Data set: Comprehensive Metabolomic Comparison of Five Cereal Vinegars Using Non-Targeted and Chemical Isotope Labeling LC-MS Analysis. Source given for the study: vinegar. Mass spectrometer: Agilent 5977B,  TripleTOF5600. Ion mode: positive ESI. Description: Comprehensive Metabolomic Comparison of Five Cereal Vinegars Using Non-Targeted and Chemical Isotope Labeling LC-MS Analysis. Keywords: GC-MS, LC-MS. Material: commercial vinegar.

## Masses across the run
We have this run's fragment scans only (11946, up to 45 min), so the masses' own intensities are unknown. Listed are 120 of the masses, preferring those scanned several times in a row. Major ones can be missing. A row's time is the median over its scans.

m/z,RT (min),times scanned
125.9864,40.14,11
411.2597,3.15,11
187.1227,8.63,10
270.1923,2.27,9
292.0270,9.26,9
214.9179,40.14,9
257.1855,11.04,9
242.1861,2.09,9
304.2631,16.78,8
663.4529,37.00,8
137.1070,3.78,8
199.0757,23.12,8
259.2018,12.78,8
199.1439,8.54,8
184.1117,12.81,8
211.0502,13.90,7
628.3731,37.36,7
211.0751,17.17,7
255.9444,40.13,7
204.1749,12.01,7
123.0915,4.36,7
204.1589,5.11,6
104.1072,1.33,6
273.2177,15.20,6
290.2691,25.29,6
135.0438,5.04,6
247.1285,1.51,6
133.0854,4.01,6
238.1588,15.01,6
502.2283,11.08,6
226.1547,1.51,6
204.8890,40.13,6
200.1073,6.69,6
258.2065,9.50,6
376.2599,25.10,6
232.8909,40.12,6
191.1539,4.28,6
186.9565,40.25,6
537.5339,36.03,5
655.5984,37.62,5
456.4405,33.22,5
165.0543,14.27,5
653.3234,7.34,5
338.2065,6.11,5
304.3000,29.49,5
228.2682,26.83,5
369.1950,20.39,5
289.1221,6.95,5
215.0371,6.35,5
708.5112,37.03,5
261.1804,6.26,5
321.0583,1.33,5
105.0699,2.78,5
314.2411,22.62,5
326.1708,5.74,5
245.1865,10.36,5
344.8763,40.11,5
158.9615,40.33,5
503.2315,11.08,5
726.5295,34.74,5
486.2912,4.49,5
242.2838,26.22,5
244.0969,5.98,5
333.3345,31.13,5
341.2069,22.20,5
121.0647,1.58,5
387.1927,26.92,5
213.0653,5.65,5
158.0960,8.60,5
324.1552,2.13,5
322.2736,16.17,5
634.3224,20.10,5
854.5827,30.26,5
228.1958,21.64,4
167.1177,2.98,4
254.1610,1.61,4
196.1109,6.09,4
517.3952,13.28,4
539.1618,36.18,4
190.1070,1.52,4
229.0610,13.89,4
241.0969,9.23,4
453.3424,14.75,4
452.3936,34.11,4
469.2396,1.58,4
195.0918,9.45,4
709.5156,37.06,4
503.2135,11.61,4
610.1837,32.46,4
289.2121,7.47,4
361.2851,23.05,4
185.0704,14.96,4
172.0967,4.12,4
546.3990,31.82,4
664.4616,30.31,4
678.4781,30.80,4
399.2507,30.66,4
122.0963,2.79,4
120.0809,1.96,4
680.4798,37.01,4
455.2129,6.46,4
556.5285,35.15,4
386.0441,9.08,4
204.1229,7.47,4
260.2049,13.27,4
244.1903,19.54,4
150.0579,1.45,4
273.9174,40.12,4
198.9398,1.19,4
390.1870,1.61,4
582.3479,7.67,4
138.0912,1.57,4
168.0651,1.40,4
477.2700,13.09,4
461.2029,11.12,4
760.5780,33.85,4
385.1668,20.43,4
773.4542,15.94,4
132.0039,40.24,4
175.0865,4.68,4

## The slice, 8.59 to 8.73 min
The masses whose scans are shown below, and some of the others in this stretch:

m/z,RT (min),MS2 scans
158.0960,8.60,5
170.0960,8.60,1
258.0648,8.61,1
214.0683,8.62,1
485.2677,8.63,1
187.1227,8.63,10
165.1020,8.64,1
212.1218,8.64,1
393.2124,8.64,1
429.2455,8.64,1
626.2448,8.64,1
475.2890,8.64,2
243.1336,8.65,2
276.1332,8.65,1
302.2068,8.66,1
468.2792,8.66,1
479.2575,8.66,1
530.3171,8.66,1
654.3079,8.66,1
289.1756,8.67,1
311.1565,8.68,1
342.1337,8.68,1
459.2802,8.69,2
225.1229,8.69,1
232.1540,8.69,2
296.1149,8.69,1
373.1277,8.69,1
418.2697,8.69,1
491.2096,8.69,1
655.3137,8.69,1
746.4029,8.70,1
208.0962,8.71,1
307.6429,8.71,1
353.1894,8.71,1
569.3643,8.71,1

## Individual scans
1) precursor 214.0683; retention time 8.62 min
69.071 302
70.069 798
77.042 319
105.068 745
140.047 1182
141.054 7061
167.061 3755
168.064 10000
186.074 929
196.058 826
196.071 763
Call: Mass differences fit CH2O2 to 168.064. Ion formula probably C12H9N2O2+. What was isolated is the M+1 isotope of that ion.

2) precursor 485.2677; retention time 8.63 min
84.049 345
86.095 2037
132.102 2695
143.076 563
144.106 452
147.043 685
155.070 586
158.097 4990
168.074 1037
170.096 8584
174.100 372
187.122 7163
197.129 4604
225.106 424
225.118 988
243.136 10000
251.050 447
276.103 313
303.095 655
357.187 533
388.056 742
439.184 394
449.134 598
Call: Possibly a dimer of the ion at 243.136. Fragments with one fitting formula: 158.097 C11H12N+.

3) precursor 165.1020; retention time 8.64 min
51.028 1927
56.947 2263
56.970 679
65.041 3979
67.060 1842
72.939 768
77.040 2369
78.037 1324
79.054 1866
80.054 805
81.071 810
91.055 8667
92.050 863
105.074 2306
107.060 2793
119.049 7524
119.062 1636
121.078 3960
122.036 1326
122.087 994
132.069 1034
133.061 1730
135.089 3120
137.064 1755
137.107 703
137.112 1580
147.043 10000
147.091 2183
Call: Mass differences fit H2O to 147.091, C2H6O to 119.062. C9H13N2O+; most likely C9H12N2O as [M+H]+. No structure assigned. Some main peaks are unassigned, so the spectrum may be mixed.

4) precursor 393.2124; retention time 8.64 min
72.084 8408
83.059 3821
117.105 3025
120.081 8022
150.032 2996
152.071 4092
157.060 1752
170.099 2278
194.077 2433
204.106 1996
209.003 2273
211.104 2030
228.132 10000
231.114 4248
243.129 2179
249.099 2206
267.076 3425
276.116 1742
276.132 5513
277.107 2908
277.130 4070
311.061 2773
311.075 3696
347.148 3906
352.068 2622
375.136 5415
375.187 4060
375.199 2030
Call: Fragments with one fitting formula: 120.081 C8H10N+. Often a marker: 120.081 (phenylalanine immonium); isomers are possible.

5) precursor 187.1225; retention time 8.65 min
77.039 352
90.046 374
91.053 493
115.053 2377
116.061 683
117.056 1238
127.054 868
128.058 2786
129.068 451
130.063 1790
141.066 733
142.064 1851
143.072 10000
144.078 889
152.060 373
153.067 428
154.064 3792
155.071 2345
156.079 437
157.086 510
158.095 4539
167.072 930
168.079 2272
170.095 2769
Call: Mass differences fit C2H7N to 142.064. Ion formula probably C12H15N2+. This scan alone may not settle the call.

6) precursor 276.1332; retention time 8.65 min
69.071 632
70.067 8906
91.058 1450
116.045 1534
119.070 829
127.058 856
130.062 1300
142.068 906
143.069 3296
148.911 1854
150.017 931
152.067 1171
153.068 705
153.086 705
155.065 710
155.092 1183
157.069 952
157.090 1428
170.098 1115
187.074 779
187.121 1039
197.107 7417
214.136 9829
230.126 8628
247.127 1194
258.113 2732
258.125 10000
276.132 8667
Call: Fragments with one fitting formula: 119.070 C5H11O3+, 69.071 C5H9+.

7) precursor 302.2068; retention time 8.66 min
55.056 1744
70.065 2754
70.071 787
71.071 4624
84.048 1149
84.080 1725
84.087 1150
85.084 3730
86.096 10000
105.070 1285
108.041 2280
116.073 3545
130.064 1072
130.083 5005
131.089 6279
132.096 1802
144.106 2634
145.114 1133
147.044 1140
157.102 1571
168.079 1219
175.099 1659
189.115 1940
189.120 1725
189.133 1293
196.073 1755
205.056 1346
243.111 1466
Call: Fragments with one fitting formula: 86.096 C5H12N+, 84.080 C5H10N+, 70.065 C4H8N+. Often a marker: 86.096 (leucine or isoleucine immonium), 84.080 (lysine or pipecolate immonium), 70.065 (proline immonium); isomers are possible.

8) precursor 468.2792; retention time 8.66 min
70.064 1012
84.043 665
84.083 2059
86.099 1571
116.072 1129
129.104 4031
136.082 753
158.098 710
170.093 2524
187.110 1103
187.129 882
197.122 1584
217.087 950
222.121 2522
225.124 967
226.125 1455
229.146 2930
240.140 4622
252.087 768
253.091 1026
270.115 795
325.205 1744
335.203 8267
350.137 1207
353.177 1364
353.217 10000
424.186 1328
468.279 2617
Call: Ion formula probably C22H38N5O6+. The call may need more than this one scan.

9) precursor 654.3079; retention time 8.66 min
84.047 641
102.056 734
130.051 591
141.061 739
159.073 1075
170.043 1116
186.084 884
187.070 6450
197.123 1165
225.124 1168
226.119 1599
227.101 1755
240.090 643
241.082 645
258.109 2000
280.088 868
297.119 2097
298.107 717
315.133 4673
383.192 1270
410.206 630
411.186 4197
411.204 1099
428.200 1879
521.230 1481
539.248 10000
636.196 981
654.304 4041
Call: Fragments with one fitting formula: 130.051 C5H8NO3+, 102.056 C4H8NO2+.

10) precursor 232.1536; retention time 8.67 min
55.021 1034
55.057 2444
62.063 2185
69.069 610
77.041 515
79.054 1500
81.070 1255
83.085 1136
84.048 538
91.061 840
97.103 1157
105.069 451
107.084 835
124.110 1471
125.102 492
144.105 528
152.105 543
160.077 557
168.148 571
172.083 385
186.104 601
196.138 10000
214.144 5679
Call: Mass differences fit H2O to 214.144. Ion formula probably C11H22NO4+. This scan alone may not settle the call. Some main peaks are unassigned, so the spectrum may be mixed.

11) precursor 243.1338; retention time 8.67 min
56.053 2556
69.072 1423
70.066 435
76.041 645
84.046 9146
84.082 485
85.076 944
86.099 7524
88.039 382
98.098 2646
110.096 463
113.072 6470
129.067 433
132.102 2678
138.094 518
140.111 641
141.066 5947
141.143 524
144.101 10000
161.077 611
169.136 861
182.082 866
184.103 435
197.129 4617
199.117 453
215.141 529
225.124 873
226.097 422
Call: Mass differences fit CH2O2 to 197.129. C11H19N2O4+; most likely C11H18N2O4 as [M+H]+. No structure assigned.

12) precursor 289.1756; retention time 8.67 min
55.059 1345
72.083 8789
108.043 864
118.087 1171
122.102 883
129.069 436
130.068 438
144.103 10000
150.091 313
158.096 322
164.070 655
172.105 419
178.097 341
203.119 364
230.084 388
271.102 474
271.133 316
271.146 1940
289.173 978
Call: Ion formula probably C13H25N2O5+. Another ion of the same compound would help confirm this. Some main peaks are unassigned, so the spectrum may be mixed.

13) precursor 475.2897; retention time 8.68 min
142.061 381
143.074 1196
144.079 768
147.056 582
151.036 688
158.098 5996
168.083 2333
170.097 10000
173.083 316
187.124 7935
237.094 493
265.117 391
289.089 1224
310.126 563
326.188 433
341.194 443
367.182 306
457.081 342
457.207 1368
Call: Fragments with one fitting formula: 170.097 C12H12N+, 158.098 C11H12N+.

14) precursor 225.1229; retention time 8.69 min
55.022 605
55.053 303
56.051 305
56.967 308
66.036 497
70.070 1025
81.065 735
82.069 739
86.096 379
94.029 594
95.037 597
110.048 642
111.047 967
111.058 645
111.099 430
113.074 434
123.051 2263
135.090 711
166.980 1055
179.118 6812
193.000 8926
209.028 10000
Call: Mass differences fit CH2O2 to 179.118. Ion formula probably C11H17N2O3+. Some main peaks are unassigned, so the spectrum may be mixed.

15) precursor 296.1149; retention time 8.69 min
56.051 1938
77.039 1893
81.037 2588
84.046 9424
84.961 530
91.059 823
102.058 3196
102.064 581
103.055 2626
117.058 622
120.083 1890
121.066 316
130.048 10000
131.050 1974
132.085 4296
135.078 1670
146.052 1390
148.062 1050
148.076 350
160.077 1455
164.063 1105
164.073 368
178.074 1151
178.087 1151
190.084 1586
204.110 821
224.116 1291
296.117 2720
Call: Mass differences fit C6H8O6 to 120.083. Fragments with one fitting formula: 103.055 C8H7+, 77.039 C6H5+.

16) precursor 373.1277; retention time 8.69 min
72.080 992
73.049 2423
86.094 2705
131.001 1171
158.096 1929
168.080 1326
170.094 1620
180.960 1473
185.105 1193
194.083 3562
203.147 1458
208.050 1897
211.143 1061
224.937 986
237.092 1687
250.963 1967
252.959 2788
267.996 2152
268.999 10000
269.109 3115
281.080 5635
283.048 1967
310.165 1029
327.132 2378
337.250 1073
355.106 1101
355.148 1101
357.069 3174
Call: Fragments with one fitting formula: 158.096 C11H12N+, 72.080 C4H10N+.

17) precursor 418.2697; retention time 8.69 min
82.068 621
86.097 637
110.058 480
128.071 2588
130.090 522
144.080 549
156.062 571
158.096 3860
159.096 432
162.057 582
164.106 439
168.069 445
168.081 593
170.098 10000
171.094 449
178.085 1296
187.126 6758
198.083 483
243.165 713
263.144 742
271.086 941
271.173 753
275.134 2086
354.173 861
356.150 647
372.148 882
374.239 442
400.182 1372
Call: Fragments with one fitting formula: 158.096 C11H12N+, 86.097 C5H12N+.

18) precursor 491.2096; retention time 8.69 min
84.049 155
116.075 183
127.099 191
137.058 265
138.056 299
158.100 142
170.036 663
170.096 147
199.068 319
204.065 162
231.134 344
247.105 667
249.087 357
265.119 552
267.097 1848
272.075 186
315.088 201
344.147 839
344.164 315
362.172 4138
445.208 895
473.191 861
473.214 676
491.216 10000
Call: Mass differences fit CH2O2 to 445.208. Fragments with one fitting formula: 138.056 C7H8NO2+.

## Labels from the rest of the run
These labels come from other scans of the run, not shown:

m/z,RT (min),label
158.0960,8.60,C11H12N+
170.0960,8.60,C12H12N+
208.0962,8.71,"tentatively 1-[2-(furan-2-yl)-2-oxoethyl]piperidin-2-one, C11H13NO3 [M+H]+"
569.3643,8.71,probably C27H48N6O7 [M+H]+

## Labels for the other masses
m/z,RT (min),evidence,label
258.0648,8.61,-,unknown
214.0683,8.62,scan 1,perhaps an isotope peak of C12H9N2O2+
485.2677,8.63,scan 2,unknown
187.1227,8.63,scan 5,tentatively C12H15N2+
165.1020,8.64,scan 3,probably C9H12N2O [M+H]+ (the spectrum may be mixed)
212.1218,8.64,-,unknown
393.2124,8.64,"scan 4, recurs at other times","unknown (perhaps background, or a peak's tail)"
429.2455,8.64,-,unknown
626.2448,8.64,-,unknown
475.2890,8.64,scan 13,unknown
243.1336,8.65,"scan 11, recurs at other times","probably C11H18N2O4 [M+H]+ (perhaps background, or a peak's tail)"
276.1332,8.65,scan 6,unknown
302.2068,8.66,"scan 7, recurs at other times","unknown (perhaps background, or a peak's tail)"
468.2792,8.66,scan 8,tentatively C22H38N5O6+
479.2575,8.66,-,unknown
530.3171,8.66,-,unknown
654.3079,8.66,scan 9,unknown
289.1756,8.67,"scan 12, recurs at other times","tentatively C13H25N2O5+ (the spectrum may be mixed) (perhaps background, or a peak's tail)"
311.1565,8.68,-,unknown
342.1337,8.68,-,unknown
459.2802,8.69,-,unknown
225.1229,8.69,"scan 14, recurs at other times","tentatively C11H17N2O3+ (the spectrum may be mixed) (perhaps background, or a peak's tail)"
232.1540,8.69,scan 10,tentatively C11H22NO4+ (the spectrum may be mixed)
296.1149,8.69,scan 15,unknown
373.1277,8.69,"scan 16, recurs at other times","unknown (perhaps background, or a peak's tail)"
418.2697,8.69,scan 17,unknown
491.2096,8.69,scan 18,unknown
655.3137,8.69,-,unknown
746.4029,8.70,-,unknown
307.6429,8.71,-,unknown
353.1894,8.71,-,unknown